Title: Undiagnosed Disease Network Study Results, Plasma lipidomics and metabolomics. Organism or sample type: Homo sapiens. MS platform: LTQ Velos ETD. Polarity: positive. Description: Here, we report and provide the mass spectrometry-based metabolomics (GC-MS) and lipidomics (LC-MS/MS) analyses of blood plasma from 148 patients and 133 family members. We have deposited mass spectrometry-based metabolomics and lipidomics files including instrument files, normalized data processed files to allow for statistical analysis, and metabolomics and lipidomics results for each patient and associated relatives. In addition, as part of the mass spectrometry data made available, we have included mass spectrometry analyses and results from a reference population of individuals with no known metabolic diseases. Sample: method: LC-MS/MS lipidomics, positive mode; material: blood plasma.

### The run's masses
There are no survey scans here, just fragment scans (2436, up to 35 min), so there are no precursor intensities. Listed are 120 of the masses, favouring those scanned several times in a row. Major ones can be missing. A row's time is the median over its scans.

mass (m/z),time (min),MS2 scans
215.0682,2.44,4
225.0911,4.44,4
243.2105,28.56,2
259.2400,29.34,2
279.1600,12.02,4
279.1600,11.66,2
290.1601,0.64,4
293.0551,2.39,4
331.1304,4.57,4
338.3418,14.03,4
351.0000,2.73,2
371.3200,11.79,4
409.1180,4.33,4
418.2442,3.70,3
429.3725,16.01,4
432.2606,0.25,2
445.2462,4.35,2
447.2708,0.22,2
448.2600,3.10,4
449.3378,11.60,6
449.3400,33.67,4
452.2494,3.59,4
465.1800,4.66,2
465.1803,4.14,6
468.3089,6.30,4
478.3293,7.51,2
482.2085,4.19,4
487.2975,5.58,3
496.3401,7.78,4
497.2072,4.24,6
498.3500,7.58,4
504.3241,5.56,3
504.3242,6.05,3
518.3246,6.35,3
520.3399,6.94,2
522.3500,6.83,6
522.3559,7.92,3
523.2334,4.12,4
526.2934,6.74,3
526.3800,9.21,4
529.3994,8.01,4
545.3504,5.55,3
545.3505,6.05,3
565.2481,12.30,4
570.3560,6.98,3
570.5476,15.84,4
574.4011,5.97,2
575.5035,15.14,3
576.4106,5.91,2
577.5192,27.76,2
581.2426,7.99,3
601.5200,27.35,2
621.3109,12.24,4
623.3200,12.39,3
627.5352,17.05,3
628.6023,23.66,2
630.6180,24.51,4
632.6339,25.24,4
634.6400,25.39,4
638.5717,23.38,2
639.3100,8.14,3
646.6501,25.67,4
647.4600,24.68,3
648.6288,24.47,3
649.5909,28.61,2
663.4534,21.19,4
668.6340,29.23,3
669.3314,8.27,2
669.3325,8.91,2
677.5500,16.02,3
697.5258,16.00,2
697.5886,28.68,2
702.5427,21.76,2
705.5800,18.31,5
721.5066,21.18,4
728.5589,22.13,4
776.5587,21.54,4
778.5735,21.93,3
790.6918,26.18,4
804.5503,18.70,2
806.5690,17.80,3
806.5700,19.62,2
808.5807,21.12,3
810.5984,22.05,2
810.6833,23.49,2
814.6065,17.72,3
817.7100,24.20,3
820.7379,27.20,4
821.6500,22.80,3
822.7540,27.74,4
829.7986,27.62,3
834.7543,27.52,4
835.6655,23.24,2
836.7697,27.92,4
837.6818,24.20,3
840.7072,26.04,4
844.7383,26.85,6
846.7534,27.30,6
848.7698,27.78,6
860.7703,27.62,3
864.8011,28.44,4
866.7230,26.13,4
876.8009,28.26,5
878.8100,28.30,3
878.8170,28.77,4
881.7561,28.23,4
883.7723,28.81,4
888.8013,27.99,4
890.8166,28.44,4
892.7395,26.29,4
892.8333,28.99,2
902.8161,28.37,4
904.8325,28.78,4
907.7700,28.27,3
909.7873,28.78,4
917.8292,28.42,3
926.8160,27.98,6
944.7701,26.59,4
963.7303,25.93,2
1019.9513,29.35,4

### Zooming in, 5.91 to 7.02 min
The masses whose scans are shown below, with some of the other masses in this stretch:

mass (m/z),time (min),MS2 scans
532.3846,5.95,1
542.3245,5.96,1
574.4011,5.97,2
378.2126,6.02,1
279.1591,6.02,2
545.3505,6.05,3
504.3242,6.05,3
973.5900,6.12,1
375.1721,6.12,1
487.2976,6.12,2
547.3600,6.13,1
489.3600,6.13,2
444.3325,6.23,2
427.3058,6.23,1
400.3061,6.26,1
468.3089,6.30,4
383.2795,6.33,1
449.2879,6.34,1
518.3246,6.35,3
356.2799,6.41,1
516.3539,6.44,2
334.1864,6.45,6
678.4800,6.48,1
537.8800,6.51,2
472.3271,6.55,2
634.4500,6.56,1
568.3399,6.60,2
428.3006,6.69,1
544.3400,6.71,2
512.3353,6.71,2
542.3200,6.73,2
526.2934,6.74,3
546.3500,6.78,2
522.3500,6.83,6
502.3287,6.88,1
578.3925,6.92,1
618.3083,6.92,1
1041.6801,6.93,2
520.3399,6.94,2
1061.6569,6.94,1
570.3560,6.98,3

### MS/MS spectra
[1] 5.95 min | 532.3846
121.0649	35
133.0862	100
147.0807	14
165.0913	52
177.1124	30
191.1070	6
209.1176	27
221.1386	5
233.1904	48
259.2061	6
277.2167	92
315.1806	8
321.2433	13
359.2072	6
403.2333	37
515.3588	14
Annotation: Likely CC(C)(C)CC(C)(C)c1ccc(OCCOCCOCCOCCOCCOCCOCCO)cc1 (C28H50O8, [M+NH4]+). (p = 0.73). Class: Benzene and substituted derivatives.
Peak assignments: 121.0649: C8H9O+; 147.0807: C10H11O+; 165.0913: C10H13O2+; 191.1070: C12H15O2+; 209.1176: C12H17O3+; 233.1904: C16H25O+ from *CCOc1ccc(C(C)(C)CC(C)(C)C)cc1; 259.2061: C18H27O+; 277.2167: C18H29O2+ from *CCOCCOc1ccc(C(C)(C)CC(C)(C)C)cc1; 315.1806: C16H27O6+; 359.2072: C18H31O7+; 403.2333: C20H35O8+ from *c1ccc(OCCOCCOCCOCCOCCOCCOCCO)cc1; 515.3588: C28H51O8+ loss of NH3
Structure candidates for C28H50O8 [M+NH4]+, most likely first: 0.73 CC(C)(C)CC(C)(C)c1ccc(OCCOCCOCCOCCOCCOCCOCCO)cc1; 0.27 not listed

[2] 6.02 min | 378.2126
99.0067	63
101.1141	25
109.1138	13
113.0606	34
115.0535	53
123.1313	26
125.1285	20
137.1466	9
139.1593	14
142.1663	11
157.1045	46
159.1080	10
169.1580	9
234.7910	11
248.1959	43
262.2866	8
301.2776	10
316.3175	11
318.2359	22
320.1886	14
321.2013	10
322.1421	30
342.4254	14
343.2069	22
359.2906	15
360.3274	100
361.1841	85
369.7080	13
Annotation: Small ions: 115.0535 C9H7+, 113.0606 C6H9O2+.

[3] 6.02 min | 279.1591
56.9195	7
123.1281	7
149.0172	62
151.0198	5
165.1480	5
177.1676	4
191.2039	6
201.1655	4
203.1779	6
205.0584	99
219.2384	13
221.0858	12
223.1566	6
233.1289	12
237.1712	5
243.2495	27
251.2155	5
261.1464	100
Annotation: Composition C16H23O4+; not identified further. This scan alone may not settle the call. Some main peaks are unassigned, so the spectrum may be mixed.

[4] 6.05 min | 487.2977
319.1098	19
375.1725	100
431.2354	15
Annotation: Tentatively CC(C)(C)c1cc2c(c(C(C)(C)C)c1)OP(=O)(O)Oc1c(cc(C(C)(C)C)cc1C(C)(C)C)C2 (C29H43O4P, [M+H]+). (p = 0.54).
Peak assignments: 319.1098: C17H20O4P+; 375.1725: C21H28O4P+; 431.2354: C25H36O4P+ loss of C4H8
Structure candidates for C29H43O4P [M+H]+, most likely first: 0.54 CC(C)(C)c1cc2c(c(C(C)(C)C)c1)OP(=O)(O)Oc1c(cc(C(C)(C)C)cc1C(C)(C)C)C2; 0.04 CC(C)(C)c1ccc2c(C(C)(C)C)c1Cc1c(C(C)(C)C)ccc(c1C(C)(C)C)OP(=O)(O)O2; 0.04 COP1(=O)Oc2c(cc(C(C)(C)C)cc2C(C)(C)C)-c2cc(C(C)(C)C)cc(C(C)(C)C)c2O1; 0.04 CC(C)(C)c1cc2c(c(C(C)(C)C)c1)Cc1c(cc(C(C)(C)C)cc1C(C)(C)C)OP(=O)(O)O2; 0.34 not listed

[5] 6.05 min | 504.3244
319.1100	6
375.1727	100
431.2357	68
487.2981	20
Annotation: Comes out with scan 4, and together they fit one molecule, C29H43O4P, as [M+H]+ there and [M+NH4]+ here. The ion is then C29H47NO4P+.
Peak assignments: 319.1100: C17H20O4P+; 375.1727: C21H28O4P+; 431.2357: C25H36O4P+ loss of C4H11N; 487.2981: C29H44O4P+ loss of NH3
Structure candidates for C29H43O4P [M+NH4]+, most likely first: 0.47 CC(C)(C)c1cc2c(c(C(C)(C)C)c1)OP(=O)(O)Oc1c(cc(C(C)(C)C)cc1C(C)(C)C)C2; 0.53 not listed

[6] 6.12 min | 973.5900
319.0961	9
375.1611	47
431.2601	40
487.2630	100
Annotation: Ion formula probably C58H87O8P2+. This scan alone may not settle the call. (p = 0.78).
Peak assignments: 375.1611: C24H23O4+; 431.2601: C29H35O3+

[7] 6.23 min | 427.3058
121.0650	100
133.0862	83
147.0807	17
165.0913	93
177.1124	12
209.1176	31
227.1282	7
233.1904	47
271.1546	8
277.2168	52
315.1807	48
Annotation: Tentatively CC(C)(C)CC(C)(C)c1ccc(OCCOCCOCCOCCOCCO)cc1 (C24H42O6, [M+H]+). (p = 0.69). Class: Benzene and substituted derivatives.
Peak assignments: 121.0650: C8H9O+; 147.0807: C10H11O+; 165.0913: C10H13O2+; 209.1176: C12H17O3+; 227.1282: C12H19O4+; 233.1904: C16H25O+; 271.1546: C14H23O5+; 277.2168: C18H29O2+; 315.1807: C16H27O6+
Structure candidates for C24H42O6 [M+H]+, most likely first: 0.69 CC(C)(C)CC(C)(C)c1ccc(OCCOCCOCCOCCOCCO)cc1; 0.04 CCCCCC(C)(C)c1ccc(OCCOCCOCCOCCOCCO)cc1; 0.27 not listed

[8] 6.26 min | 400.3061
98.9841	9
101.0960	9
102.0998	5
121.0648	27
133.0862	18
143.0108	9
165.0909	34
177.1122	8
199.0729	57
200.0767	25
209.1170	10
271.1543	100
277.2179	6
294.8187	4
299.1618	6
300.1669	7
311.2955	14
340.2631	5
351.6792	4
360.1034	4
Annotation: Likely Triton X-45(n=4), CC(C)(C)CC(C)(C)c1ccc(OCCOCCOCCOCCO)cc1 (C22H38O5, [M+NH4]+). (p = 0.71). Class: Benzene and substituted derivatives.
Peak assignments: 101.0960: C6H13O+; 121.0648: C8H9O+; 165.0909: C10H13O2+; 209.1170: C12H17O3+; 271.1543: C14H23O5+ from *c1ccc(OCCOCCOCCOCCO)cc1; 311.2955: C20H39O2+ loss of C2H3NO3
Structure candidates for C22H38O5 [M+NH4]+, most likely first: 0.71 Triton X-45(n=4), CC(C)(C)CC(C)(C)c1ccc(OCCOCCOCCOCCO)cc1; 0.29 not listed

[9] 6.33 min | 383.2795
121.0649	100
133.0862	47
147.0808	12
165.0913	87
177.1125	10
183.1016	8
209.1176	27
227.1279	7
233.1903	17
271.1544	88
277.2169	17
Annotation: Appears at about the same time as scan 8, and together they fit one molecule, C22H38O5, as [M+NH4]+ there and [M+H]+ here. Likely Triton X-45(n=4), CC(C)(C)CC(C)(C)c1ccc(OCCOCCOCCOCCO)cc1 (C22H38O5, [M+H]+). (p = 0.75). Class: Benzene and substituted derivatives.
Peak assignments: 121.0649: C8H9O+; 147.0808: C10H11O+; 165.0913: C10H13O2+; 183.1016: C10H15O3+; 209.1176: C12H17O3+; 227.1279: C12H19O4+; 233.1903: C16H25O+ from *CCOc1ccc(C(C)(C)CC(C)(C)C)cc1; 271.1544: C14H23O5+ from *c1ccc(OCCOCCOCCOCCO)cc1; 277.2169: C18H29O2+ from *CCOCCOc1ccc(C(C)(C)CC(C)(C)C)cc1
Structure candidates for C22H38O5 [M+H]+, most likely first: 0.75 Triton X-45(n=4), CC(C)(C)CC(C)(C)c1ccc(OCCOCCOCCOCCO)cc1; 0.25 not listed

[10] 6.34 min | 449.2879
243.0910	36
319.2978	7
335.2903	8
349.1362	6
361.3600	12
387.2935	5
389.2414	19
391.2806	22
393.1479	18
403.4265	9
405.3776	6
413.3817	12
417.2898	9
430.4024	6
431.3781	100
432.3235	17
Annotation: Composition C24H42NaO6+; not identified further. This ion alone may not settle the call.

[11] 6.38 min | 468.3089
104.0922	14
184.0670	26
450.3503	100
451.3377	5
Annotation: Composition C22H47NO7P+; not identified further. This scan alone may not settle the call. Some main peaks are unassigned, so the spectrum may be mixed.

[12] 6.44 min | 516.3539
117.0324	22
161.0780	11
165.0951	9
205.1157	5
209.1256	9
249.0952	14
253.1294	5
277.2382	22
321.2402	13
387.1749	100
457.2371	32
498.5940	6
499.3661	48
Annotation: Composition C27H50NO8+; not identified further. This scan alone may not settle the call. Some main peaks are unassigned, so the spectrum may be mixed.

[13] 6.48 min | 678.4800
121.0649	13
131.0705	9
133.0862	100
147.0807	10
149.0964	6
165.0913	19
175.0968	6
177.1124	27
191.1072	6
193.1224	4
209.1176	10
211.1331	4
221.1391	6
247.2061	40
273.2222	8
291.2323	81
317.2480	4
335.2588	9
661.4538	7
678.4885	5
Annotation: Tentatively CCCCCCCCCc1ccc(OCCOCCOCCOCCOCCOCCOCCOCCOCCOCCO)cc1 or a related isomer (C35H64O11, [M+NH4]+). (p = 0.53). Class: Phenol ethers.
Peak assignments: 121.0649: C8H9O+; 131.0705: C6H11O3+; 133.0862: C6H13O3+; 147.0807: C10H11O+; 149.0964: C10H13O+; 165.0913: C10H13O2+; 175.0968: C8H15O4+; 177.1124: C8H17O4+; 191.1072: C12H15O2+; 193.1224: C12H17O2+; 209.1176: C12H17O3+; 211.1331: C12H19O3+; 221.1391: C10H21O5+; 247.2061: C17H27O+; 273.2222: C19H29O+; 291.2323: C19H31O2+; 317.2480: C21H33O2+; 335.2588: C21H35O3+; 661.4538: C35H65O11+ loss of NH3
Structure candidates for C35H64O11 [M+NH4]+, most likely first: 0.34 CCCCCCCCCc1ccc(OCCOCCOCCOCCOCCOCCOCCOCCOCCOCCO)cc1; 0.06 CC(C)CC(C)CC(C)c1ccc(OCCOCCOCCOCCOCCOCCOCCOCCOCCOCCO)cc1; 0.06 CCC(C)CCC(CC)c1ccc(OCCOCCOCCOCCOCCOCCOCCOCCOCCOCCO)cc1; 0.04 CCCCCCC(C)(C)c1ccc(OCCOCCOCCOCCOCCOCCOCCOCCOCCOCCO)cc1; 0.03 CC(C)CCCCCCc1ccc(OCCOCCOCCOCCOCCOCCOCCOCCOCCOCCO)cc1; 0.47 not listed

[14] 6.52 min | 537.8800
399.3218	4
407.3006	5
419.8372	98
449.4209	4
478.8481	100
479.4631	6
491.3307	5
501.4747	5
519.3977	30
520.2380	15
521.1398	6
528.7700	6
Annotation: Likely inorganic or metal-containing ion. This scan alone may not settle the call. (p = 0.78)

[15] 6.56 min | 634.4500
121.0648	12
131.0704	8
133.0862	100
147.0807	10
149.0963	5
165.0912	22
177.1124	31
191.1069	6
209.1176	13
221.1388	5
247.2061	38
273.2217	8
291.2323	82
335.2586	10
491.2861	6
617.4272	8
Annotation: Tentatively Nonoxynol-9, CCCCCCCCCc1ccc(OCCOCCOCCOCCOCCOCCOCCOCCOCCO)cc1 (C33H60O10, [M+NH4]+). (p = 0.52). Class: Phenol ethers.
Peak assignments: 121.0648: C8H9O+; 131.0704: C6H11O3+; 133.0862: C6H13O3+; 147.0807: C10H11O+; 149.0963: C10H13O+; 165.0912: C10H13O2+; 177.1124: C8H17O4+; 191.1069: C12H15O2+; 209.1176: C12H17O3+; 221.1388: C10H21O5+; 247.2061: C17H27O+; 273.2217: C19H29O+; 291.2323: C19H31O2+; 335.2586: C21H35O3+; 491.2861: C24H43O10+; 617.4272: C33H61O10+ loss of NH3
Structure candidates for C33H60O10 [M+NH4]+, most likely first: 0.52 Nonoxynol-9, CCCCCCCCCc1ccc(OCCOCCOCCOCCOCCOCCOCCOCCOCCO)cc1; 0.07 CCC(C)CCC(CC)c1ccc(OCCOCCOCCOCCOCCOCCOCCOCCOCCO)cc1; 0.06 CCC(C)CC(C)(CC)c1ccc(OCCOCCOCCOCCOCCOCCOCCOCCOCCO)cc1; 0.05 CCCCCCC(C)(C)c1ccc(OCCOCCOCCOCCOCCOCCOCCOCCOCCO)cc1; 0.30 not listed

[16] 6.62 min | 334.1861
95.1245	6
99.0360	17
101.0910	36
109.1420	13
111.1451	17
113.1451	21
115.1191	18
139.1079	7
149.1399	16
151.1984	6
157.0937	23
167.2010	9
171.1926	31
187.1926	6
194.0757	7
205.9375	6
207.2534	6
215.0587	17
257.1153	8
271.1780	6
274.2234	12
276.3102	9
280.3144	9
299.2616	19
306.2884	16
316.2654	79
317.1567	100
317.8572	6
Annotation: Ion formula probably C15H28NO7+. This scan alone may not settle the call.

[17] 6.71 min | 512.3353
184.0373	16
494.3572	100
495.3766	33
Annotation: Ion formula probably C24H51NO8P+. This scan alone may not settle the call. Some main peaks are unassigned, so the spectrum may be mixed.

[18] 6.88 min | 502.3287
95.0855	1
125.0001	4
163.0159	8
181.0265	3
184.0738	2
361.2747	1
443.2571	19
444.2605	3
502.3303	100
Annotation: Probably LPC O-18:4, C26H48NO6P, as [M+H]+. (p = 0.87).
Peak assignments: 95.0855: C7H11+; 125.0001: C2H6O4P+; 163.0159: C5H8O4P+; 181.0265: C5H10O5P+; 184.0738: C5H15NO4P+; 361.2747: C23H37O3+; 443.2571: C23H40O6P+ loss of C3H9N; 502.3303: precursor

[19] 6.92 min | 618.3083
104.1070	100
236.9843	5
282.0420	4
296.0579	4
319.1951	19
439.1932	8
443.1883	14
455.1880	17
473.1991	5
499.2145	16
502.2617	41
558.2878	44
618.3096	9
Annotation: Neutral losses: C2H4O2 to 558.2878. Small ions: 104.1070 C5H14NO+. Possible markers: 104.1070 (choline).

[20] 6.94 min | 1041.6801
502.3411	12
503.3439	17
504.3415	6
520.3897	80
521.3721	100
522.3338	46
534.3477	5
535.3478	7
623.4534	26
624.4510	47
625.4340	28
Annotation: Ion formula probably C52H101N2O14P2+. What was isolated is the M+2 isotope of that ion.

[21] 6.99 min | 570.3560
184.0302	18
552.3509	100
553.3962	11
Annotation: Composition C30H53NO7P+; not identified further. This scan alone may not settle the call.

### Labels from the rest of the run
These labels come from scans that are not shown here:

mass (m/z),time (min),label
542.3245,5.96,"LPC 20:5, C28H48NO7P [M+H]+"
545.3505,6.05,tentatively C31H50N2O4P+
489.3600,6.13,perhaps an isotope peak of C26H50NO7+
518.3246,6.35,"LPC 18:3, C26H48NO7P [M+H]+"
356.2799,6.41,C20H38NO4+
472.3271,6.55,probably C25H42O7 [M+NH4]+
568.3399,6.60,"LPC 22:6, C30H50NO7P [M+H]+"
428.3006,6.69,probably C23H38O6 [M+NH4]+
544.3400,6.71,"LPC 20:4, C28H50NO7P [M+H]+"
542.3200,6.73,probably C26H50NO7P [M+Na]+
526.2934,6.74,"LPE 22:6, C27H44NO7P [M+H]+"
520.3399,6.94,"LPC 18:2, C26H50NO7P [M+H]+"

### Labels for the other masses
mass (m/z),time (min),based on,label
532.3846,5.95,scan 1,"likely CC(C)(C)CC(C)(C)c1ccc(OCCOCCOCCOCCOCCOCCOCCO)cc1, C28H50O8 [M+NH4]+, usually a lab contaminant"
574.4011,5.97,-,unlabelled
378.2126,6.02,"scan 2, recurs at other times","unlabelled (perhaps background, or a peak's tail)"
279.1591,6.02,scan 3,probably C16H23O4+ (the spectrum may be mixed)
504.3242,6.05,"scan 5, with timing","probably [M+NH4]+ of the molecule that gives 487.2976 (C29H43O4P), usually a lab contaminant"
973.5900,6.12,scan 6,tentatively C58H87O8P2+
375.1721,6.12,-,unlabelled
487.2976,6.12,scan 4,"tentatively CC(C)(C)c1cc2c(c(C(C)(C)C)c1)OP(=O)(O)Oc1c(cc(C(C)(C)C)cc1C(C)(C)C)C2, C29H43O4P [M+H]+, usually a lab contaminant"
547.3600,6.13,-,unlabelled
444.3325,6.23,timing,"probably [M+NH4]+ of the molecule that gives 427.3058 (tentatively CC(C)(C)CC(C)(C)c1ccc(OCCOCCOCCOCCOCCO)cc1), usually a lab contaminant"
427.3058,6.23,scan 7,"tentatively CC(C)(C)CC(C)(C)c1ccc(OCCOCCOCCOCCOCCO)cc1, C24H42O6 [M+H]+, usually a lab contaminant"
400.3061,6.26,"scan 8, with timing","probably [M+NH4]+ of the molecule that gives 383.2795 (likely Triton X-45(n=4)), usually a lab contaminant"
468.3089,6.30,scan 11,probably C22H47NO7P+ (the spectrum may be mixed)
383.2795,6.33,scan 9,"likely Triton X-45(n=4), C22H38O5 [M+H]+, usually a lab contaminant"
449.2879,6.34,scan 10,probably C24H42NaO6+
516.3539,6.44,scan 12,probably C27H50NO8+ (the spectrum may be mixed)
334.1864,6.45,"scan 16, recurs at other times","tentatively C15H28NO7+ (perhaps background, or a peak's tail)"
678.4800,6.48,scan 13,"tentatively CCCCCCCCCc1ccc(OCCOCCOCCOCCOCCOCCOCCOCCOCCOCCO)cc1 or an isomer, C35H64O11 [M+NH4]+, usually a lab contaminant"
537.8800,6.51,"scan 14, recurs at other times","probably an inorganic or metal-containing ion (perhaps background, or a peak's tail)"
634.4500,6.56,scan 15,"tentatively Nonoxynol-9, C33H60O10 [M+NH4]+, usually a lab contaminant"
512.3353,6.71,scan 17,tentatively C24H51NO8P+ (the spectrum may be mixed)
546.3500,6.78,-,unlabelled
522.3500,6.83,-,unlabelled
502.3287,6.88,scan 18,"likely LPC O-18:4, C26H48NO6P [M+H]+"
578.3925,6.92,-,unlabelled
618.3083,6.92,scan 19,unlabelled
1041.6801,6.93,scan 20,perhaps an isotope peak of C52H101N2O14P2+
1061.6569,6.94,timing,probably [2M+Na]+ of the molecule that gives 520.3399 (LPC 18:2)
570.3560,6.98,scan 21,probably C30H53NO7P+

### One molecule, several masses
- At 6.12 min, 2 masses probably come from one molecule, tentatively CC(C)(C)c1cc2c(c(C(C)(C)C)c1)OP(=O)(O)Oc1c(cc(C(C)(C)C)cc1C(C)(C)C)C2 (C29H43O4P), usually a lab contaminant: 487.2976 [M+H]+ and 504.3242 [M+NH4]+.
- At 6.23 min, 2 masses probably come from one molecule, tentatively CC(C)(C)CC(C)(C)c1ccc(OCCOCCOCCOCCOCCO)cc1 (C24H42O6), usually a lab contaminant: 427.3058 [M+H]+ and 444.3325 [M+NH4]+.
- At 6.33 min, 2 masses probably come from one molecule, likely Triton X-45(n=4) (C22H38O5), usually a lab contaminant: 383.2795 [M+H]+ and 400.3061 [M+NH4]+.
- At 6.94 min, 2 masses probably come from one molecule, LPC 18:2 (C26H50NO7P): 520.3399 [M+H]+ and 1061.6569 [2M+Na]+.